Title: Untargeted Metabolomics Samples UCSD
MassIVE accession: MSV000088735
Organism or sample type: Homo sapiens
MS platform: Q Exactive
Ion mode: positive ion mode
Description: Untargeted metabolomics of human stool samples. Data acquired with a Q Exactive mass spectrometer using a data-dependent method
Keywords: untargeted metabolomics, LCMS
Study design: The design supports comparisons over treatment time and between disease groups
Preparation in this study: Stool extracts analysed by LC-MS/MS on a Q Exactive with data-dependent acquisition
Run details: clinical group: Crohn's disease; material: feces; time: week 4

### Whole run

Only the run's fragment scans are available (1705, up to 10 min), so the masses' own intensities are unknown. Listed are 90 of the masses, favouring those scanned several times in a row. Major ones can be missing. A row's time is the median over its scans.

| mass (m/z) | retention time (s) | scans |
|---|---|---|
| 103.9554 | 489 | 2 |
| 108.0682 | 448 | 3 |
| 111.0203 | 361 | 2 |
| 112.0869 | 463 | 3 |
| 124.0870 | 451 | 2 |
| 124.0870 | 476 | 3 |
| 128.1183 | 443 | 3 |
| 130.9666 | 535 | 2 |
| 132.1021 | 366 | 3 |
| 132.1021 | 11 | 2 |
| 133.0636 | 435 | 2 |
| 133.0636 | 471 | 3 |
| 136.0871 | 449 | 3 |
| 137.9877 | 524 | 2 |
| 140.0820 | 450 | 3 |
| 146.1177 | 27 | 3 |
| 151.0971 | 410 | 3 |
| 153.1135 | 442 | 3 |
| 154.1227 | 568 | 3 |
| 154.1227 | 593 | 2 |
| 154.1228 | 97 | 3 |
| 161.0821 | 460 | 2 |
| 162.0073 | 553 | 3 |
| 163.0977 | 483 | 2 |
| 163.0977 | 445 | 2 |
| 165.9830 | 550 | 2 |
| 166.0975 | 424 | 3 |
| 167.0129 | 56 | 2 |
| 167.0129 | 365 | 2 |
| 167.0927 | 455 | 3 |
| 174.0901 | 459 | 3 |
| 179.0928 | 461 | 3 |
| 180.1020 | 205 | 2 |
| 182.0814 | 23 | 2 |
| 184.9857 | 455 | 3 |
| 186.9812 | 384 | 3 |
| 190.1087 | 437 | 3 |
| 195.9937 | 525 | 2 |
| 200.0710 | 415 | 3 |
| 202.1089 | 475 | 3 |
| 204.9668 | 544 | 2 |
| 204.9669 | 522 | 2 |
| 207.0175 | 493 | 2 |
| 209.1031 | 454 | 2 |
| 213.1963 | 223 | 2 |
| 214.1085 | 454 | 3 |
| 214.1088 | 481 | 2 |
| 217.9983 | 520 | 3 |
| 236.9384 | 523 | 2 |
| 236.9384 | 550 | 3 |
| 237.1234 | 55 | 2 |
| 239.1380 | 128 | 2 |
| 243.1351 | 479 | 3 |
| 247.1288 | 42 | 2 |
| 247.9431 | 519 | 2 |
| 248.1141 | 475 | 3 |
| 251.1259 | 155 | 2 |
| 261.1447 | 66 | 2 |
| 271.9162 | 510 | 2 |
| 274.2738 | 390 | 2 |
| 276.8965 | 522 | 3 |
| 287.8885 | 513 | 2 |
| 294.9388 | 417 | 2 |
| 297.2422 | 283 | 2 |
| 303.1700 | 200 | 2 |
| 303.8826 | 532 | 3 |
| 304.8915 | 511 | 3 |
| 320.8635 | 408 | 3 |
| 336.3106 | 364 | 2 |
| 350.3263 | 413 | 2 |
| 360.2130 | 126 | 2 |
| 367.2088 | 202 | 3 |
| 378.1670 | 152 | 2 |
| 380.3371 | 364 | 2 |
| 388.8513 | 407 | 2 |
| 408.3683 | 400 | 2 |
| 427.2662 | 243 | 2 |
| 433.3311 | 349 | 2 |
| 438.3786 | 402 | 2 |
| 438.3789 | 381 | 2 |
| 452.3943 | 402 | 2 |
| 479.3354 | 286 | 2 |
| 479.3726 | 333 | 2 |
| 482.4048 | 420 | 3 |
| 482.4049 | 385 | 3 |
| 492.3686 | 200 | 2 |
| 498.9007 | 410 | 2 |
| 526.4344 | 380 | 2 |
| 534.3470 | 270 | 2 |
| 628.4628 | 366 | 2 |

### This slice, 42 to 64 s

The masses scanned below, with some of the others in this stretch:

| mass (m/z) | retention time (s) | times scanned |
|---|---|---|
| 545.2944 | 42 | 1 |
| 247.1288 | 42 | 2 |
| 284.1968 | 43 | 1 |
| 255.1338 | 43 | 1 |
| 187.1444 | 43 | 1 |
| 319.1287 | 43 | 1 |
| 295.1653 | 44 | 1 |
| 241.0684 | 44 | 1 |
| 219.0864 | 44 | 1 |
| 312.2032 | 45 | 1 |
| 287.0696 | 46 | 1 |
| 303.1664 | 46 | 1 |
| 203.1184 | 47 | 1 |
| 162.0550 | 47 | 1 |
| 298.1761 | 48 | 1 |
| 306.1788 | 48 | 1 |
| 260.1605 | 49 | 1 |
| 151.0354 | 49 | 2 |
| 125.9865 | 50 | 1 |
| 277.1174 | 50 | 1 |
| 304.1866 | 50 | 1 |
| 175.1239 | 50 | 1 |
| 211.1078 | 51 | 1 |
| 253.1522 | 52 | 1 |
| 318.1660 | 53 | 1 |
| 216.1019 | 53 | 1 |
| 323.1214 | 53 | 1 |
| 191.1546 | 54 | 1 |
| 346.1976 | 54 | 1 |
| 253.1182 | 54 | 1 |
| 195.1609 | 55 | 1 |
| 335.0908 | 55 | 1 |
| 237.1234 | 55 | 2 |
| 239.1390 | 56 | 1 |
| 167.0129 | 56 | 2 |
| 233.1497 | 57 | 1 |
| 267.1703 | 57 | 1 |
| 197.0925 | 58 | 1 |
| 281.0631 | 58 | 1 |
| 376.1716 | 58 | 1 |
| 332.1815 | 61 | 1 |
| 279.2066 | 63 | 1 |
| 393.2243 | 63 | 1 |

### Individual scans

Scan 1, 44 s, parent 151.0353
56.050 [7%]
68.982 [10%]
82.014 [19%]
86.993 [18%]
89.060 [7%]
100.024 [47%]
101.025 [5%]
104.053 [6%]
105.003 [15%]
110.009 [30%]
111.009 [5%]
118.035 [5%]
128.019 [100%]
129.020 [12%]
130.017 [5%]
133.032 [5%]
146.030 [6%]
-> Likely magnesium adduct ion: MgC5H7N2O2+.

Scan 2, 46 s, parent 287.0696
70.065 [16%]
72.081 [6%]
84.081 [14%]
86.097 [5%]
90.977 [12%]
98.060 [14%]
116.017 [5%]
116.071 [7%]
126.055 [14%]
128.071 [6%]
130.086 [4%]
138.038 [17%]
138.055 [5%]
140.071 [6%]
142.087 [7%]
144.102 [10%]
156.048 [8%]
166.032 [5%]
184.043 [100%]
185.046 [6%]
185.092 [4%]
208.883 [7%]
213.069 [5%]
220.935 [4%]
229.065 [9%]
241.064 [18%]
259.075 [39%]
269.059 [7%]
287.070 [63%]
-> Likely formula C11H14N2O5S ([M+H]+, ion C11H15N2O5S+).
Assigned peaks:
  70.065 C4H8N+
  72.081 C4H10N+
  84.081 C5H10N+
  86.097 C5H12N+
  98.060 C5H8NO+
  116.017 C4H6NOS+
  116.071 C5H10NO2+
  126.055 C6H8NO2+
  128.071 C6H10NO2+
  130.086 C6H12NO2+
  138.038 C7H8NS+
  138.055 C7H8NO2+
  140.071 C7H10NO2+
  142.087 C7H12NO2+
  156.048 C7H10NOS+
  166.032 C8H8NOS+
  184.043 C8H10NO2S+
  185.092 C8H13N2O3+
  213.069 C9H13N2O2S+ (C2H2O3 lost)
  229.065 C9H13N2O3S+ (C2H2O2 lost)
  241.064 C10H13N2O3S+ (CH2O2 lost)
  259.075 C10H15N2O4S+ (CO lost)
  269.059 C11H13N2O4S+ (H2O lost)
  287.070 C11H15N2O5S+ (precursor)

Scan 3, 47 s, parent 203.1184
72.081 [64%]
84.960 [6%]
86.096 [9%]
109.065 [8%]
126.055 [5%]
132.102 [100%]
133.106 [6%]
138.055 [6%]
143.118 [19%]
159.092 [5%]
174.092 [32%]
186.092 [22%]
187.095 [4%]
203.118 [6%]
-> Ion formula probably C12H15N2O+. This spectrum alone may not be enough to confirm it.

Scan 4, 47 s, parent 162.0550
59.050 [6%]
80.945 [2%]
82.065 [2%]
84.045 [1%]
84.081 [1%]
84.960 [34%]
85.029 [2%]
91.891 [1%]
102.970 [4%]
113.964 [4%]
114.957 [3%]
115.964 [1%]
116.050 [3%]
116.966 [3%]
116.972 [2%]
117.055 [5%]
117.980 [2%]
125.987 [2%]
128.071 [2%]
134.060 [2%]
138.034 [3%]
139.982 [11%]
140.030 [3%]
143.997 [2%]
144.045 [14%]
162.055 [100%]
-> Likely metal adduct ion.

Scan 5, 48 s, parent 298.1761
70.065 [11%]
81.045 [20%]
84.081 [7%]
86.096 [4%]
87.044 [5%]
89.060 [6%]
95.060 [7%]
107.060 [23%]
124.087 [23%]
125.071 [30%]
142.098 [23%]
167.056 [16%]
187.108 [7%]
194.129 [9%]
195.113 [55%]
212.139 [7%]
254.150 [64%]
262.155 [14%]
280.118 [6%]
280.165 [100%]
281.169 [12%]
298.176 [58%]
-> Likely formula C14H23N3O4 ([M+H]+, ion C14H24N3O4+).
Assigned peaks:
  70.065 C4H8N+
  81.045 C4H5N2+
  84.081 C5H10N+
  86.096 C5H12N+
  87.044 C4H7O2+
  95.060 C5H7N2+
  107.060 C6H7N2+
  124.087 C6H10N3+
  125.071 C6H9N2O+
  142.098 C6H12N3O+
  187.108 C8H15N2O3+
  194.129 C10H16N3O+
  195.113 C10H15N2O2+
  212.139 C10H18N3O2+ (C4H6O2 lost)
  254.150 C12H20N3O3+ (C2H4O lost)
  262.155 C14H20N3O2+ (2 H2O lost)
  280.165 C14H22N3O3+ (H2O lost)
  298.176 C14H24N3O4+ (precursor)

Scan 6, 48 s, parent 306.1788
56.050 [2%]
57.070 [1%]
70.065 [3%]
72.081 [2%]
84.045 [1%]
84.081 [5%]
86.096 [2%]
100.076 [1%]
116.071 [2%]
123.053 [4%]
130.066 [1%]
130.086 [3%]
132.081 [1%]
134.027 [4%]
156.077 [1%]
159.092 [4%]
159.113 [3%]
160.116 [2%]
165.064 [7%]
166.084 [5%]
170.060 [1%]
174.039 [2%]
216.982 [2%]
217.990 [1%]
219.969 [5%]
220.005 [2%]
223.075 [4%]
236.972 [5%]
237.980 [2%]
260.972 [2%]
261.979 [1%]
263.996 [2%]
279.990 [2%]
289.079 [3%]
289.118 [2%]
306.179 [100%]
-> Likely formula C14H25N3O3 ([M+Na]+, ion C14H25N3NaO3+). This ion alone may not settle the call.
Assigned peaks:
  56.050 C3H6N+
  57.070 C4H9+
  70.065 C4H8N+
  72.081 C4H10N+
  84.045 C4H6NO+
  84.081 C5H10N+
  86.096 C5H12N+
  100.076 C5H10NO+
  116.071 C5H10NO2+
  123.053 C4H8N2NaO+
  130.066 C9H8N+
  130.086 C6H12NO2+
  132.081 C9H10N+
  156.077 C6H10N3O2+
  159.092 C10H11N2+
  159.113 C7H15N2O2+
  165.064 C6H10N2NaO2+
  166.084 C7H13NNaO2+
  306.179 C14H25N3NaO3+ (precursor)

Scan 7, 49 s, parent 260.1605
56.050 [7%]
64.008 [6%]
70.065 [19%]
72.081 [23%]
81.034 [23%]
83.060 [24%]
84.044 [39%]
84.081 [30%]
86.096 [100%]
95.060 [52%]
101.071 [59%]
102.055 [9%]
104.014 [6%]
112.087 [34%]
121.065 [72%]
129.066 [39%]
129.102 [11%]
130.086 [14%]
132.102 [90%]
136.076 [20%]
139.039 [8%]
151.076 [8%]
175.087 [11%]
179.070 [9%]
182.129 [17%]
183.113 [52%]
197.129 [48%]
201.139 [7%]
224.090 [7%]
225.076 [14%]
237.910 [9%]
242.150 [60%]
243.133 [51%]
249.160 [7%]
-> Likely formula C11H21N3O4 ([M+H]+, ion C11H22N3O4+).
Assigned peaks:
  56.050 C3H6N+
  70.065 C4H8N+
  72.081 C4H10N+
  81.034 C5H5O+
  83.060 C4H7N2+
  84.044 C4H6NO+
  84.081 C5H10N+
  86.096 C5H12N+
  95.060 C5H7N2+
  101.071 C4H9N2O+
  102.055 C4H8NO2+
  112.087 C5H10N3+
  121.065 C8H9O+
  129.066 C5H9N2O2+
  129.102 C6H13N2O+
  130.086 C6H12NO2+
  132.102 C6H14NO2+
  136.076 C8H10NO+
  139.039 C7H7O3+
  151.076 C9H11O2+
  175.087 C10H11N2O+
  182.129 C9H16N3O+ (C2H6O3 lost)
  183.113 C9H15N2O2+ (C2H7NO2 lost)
  197.129 C10H17N2O2+ (CH5NO2 lost)
  242.150 C11H20N3O3+ (H2O lost)
  243.133 C11H19N2O4+ (NH3 lost)

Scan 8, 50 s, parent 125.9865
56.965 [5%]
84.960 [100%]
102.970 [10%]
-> Likely calcium adduct ion: CaC3H4NO2+.

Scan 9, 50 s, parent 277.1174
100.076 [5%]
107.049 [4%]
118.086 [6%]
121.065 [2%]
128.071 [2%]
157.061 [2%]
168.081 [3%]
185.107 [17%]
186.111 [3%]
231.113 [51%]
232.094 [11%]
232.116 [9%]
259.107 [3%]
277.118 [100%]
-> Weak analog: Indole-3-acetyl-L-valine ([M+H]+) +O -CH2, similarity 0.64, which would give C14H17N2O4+. Formula candidates: C14H17N2O4+, score 0.77. Top candidate: [M+H]+ of C14H16N2O4. Under C14H17N2O4+: fragment formulas: 231.113 C13H15N2O2+, 185.107 C12H13N2+, 168.081 C12H10N+, 157.061 C6H9N2O3+, 128.071 C6H10NO2+, 121.065 C8H9O+, 118.086 C5H12NO2+, 107.049 C7H7O+, 100.076 C5H10NO+. Mass differences fit CH2O2 to 231.113.

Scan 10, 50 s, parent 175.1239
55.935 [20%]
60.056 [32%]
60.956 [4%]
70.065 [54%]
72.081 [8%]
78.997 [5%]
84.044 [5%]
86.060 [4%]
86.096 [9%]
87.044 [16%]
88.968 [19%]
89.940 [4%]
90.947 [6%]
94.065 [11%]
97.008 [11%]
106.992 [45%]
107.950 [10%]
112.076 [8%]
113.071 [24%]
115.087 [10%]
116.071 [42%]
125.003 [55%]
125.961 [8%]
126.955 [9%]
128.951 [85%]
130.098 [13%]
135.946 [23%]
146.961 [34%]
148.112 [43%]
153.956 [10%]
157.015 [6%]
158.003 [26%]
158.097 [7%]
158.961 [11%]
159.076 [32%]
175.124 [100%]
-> Mass differences fit HCN to 148.112. Small ions: 148.112 C10H14N+, 94.065 C6H8N+, 70.065 C4H8N+.

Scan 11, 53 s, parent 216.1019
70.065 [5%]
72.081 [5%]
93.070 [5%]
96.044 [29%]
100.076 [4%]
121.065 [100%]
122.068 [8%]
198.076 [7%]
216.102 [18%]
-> Likely formula C13H13NO2 ([M+H]+, ion C13H14NO2+).
Assigned peaks:
  70.065 C4H8N+
  93.070 C7H9+
  96.044 C5H6NO+
  100.076 C5H10NO+
  121.065 C8H9O+ (C5H5NO lost)
  216.102 C13H14NO2+ (precursor)
Possible structures for C13H14NO2 [M]+ (probability):
  0.19 Oc1ccc(CC[n+]2cccc(O)c2)cc1 (in silico)
  0.81 other

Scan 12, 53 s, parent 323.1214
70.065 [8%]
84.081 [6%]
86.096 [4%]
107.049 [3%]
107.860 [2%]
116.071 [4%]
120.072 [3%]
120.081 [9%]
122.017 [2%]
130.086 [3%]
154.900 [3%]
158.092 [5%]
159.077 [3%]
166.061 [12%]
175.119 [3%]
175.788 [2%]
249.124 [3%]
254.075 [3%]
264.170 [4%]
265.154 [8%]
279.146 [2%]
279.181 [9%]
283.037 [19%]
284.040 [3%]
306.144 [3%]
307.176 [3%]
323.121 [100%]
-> Ion formula probably C13H20N2NaO6+. This ion alone may not settle the call.

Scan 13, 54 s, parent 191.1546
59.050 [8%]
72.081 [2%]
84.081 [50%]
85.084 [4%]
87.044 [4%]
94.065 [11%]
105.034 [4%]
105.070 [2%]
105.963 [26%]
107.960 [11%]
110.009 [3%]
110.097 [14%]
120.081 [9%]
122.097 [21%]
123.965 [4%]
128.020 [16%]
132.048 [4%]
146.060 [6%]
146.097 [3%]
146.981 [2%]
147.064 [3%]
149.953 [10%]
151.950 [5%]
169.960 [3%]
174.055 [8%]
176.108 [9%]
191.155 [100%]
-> Ion formula probably C12H19N2+. This spectrum alone may not be enough to confirm it.
Assigned peaks:
  72.081 C4H10N+
  84.081 C5H10N+
  94.065 C6H8N+ (C6H11N lost)
  105.070 C8H9+ (C4H10N2 lost)
  110.097 C7H12N+ (C5H7N lost)
  120.081 C8H10N+ (C4H9N lost)
  122.097 C8H12N+ (C4H7N lost)
  146.097 C10H12N+ (C2H7N lost)
  191.155 C12H19N2+ (precursor)

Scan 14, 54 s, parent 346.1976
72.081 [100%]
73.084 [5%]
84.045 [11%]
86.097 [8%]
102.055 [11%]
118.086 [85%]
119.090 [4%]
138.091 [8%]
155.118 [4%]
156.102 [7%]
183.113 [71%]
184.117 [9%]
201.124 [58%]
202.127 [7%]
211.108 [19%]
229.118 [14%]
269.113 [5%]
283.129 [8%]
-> [M+H]+ of C15H27N3O6; a weak lead is Glu-Val-Val, CC(C)C(NC(=O)C(NC(=O)C(N)CCC(=O)O)C(C)C)C(=O)O or something close to it.
Assigned peaks:
  72.081 C4H10N+
  84.045 C4H6NO+
  86.097 C5H12N+
  102.055 C4H8NO2+
  118.086 C5H12NO2+
  138.091 C8H12NO+
  155.118 C8H15N2O+
  156.102 C8H14NO2+
  183.113 C9H15N2O2+
  201.124 C9H17N2O3+
  211.108 C10H15N2O3+
  229.118 C10H17N2O4+
  269.113 C12H17N2O5+
  283.129 C13H19N2O5+

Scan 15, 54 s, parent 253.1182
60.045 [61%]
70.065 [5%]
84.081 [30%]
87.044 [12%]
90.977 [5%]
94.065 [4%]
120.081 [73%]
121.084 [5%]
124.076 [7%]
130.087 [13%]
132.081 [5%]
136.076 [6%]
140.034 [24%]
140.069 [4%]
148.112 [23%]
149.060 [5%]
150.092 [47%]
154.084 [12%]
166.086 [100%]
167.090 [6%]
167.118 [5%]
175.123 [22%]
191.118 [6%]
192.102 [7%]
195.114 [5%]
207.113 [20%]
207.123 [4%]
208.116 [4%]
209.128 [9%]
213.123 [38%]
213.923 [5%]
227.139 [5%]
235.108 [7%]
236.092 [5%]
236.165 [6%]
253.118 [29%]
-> Likely Ser-phe, NC(CO)C(=O)NC(Cc1ccccc1)C(=O)O or a close isomer (C12H16N2O4, [M+H]+).
Assigned peaks:
  60.045 C2H6NO+
  70.065 C4H8N+
  84.081 C5H10N+
  87.044 C4H7O2+
  94.065 C6H8N+
  120.081 C8H10N+
  124.076 C7H10NO+
  130.087 C6H12NO2+
  132.081 C9H10N+
  136.076 C8H10NO+
  140.034 C6H6NO3+
  148.112 C10H14N+
  149.060 C9H9O2+
  150.092 C9H12NO+
  166.086 C9H12NO2+ (C3H5NO2 lost)
  167.118 C9H15N2O+ (C3H2O3 lost)
  175.123 C11H15N2+ (CH2O4 lost)
  191.118 C11H15N2O+ (CH2O3 lost)
  192.102 C11H14NO2+ (CH3NO2 lost)
  195.114 C10H15N2O2+ (C2H2O2 lost)
  207.113 C11H15N2O2+ (CH2O2 lost)
  209.128 C11H17N2O2+ (CO2 lost)
  235.108 C12H15N2O3+ (H2O lost)
  236.092 C12H14NO4+ (NH3 lost)
  253.118 C12H17N2O4+ (precursor)

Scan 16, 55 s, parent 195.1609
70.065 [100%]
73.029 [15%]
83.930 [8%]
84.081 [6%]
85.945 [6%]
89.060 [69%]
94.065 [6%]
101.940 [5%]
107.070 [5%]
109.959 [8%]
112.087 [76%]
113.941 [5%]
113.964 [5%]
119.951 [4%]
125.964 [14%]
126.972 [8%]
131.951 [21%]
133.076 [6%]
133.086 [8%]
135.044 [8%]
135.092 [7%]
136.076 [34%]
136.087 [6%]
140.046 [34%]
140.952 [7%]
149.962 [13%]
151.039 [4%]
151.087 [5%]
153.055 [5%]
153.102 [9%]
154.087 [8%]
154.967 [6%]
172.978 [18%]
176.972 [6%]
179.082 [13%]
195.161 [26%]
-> Ion formula probably C10H19N4+.

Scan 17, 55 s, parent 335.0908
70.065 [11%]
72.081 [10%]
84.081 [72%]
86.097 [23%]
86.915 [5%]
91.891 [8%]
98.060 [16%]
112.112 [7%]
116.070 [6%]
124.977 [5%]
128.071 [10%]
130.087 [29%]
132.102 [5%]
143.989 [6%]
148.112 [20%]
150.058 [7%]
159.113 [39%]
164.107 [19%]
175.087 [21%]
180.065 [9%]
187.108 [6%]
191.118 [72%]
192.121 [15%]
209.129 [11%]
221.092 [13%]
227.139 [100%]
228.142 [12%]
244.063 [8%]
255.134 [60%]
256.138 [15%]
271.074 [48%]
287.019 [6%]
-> Likely formula C12H18N2O7S ([M+H]+, ion C12H19N2O7S+).
Assigned peaks:
  70.065 C4H8N+
  72.081 C4H10N+
  84.081 C5H10N+
  86.097 C5H12N+
  98.060 C5H8NO+
  112.112 C7H14N+
  116.070 C5H10NO2+
  128.071 C6H10NO2+
  130.087 C6H12NO2+
  132.102 C6H14NO2+
  148.112 C10H14N+
  150.058 C5H12NO2S+
  159.113 C7H15N2O2+
  164.107 C10H14NO+
  175.087 C10H11N2O+
  180.065 C9H10NO3+
  187.108 C8H15N2O3+
  191.118 C11H15N2O+
  209.129 C11H17N2O2+
  221.092 C11H13N2O3+
  227.139 C11H19N2O3+
  244.063 C10H14NO4S+ (C2H5NO3 lost)
  255.134 C12H19N2O4+ (SO3 lost)
  271.074 C11H15N2O4S+ (CH2O2 + H2O lost)

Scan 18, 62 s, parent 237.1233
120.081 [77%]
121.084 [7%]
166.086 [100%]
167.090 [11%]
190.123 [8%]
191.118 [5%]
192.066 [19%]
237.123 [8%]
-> The ion is C12H17N2O3+.
Assigned peaks:
  120.081 C8H10N+
  166.086 C9H12NO2+ (C3H5NO lost)
  191.118 C11H15N2O+ (CH2O2 lost)
  192.066 C10H10NO3+ (C2H7N lost)
  237.123 C12H17N2O3+ (precursor)

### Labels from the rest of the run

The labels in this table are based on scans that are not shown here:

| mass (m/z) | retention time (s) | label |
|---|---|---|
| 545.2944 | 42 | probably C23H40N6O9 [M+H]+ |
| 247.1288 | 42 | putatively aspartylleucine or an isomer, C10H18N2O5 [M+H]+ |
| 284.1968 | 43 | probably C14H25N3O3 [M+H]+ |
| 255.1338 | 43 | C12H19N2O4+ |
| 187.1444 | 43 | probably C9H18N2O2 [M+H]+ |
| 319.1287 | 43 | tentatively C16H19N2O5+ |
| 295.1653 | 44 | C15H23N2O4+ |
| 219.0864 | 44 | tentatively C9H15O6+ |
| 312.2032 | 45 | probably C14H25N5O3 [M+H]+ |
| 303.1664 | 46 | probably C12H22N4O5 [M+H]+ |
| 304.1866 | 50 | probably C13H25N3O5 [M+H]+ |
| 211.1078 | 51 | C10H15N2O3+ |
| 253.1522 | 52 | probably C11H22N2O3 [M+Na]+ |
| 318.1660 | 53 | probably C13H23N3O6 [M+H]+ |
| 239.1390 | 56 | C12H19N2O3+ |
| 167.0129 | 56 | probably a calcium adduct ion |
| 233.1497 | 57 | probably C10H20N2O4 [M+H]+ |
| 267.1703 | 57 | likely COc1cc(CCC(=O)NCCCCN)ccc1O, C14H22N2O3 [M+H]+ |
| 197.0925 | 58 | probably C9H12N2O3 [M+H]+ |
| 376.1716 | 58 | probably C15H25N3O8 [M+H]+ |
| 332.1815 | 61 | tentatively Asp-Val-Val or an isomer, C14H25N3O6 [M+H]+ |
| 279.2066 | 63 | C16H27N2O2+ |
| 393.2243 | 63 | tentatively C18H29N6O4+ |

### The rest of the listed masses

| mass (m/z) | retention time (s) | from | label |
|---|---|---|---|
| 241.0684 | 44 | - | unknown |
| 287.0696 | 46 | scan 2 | probably C11H14N2O5S [M+H]+ |
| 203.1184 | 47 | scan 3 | tentatively C12H15N2O+ |
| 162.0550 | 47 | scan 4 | probably a metal adduct ion |
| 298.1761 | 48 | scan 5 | probably C14H23N3O4 [M+H]+ |
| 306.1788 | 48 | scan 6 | probably C14H25N3O3 [M+Na]+ |
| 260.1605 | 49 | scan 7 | probably C11H21N3O4 [M+H]+ |
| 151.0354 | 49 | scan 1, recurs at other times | probably a magnesium adduct ion (perhaps background, or a peak's tail) |
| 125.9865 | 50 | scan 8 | probably a calcium adduct ion |
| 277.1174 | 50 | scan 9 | unknown |
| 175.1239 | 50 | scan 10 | unknown |
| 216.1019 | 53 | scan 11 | probably C13H13NO2 [M+H]+ |
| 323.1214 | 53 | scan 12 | tentatively C13H20N2NaO6+ |
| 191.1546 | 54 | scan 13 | tentatively C12H19N2+ |
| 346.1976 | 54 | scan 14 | tentatively Glu-Val-Val or an isomer, C15H27N3O6 [M+H]+ |
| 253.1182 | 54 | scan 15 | likely Ser-phe or an isomer, C12H16N2O4 [M+H]+ |
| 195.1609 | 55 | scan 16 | tentatively C10H19N4+ |
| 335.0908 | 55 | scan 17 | probably C12H18N2O7S [M+H]+ |
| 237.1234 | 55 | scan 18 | C12H17N2O3+ |
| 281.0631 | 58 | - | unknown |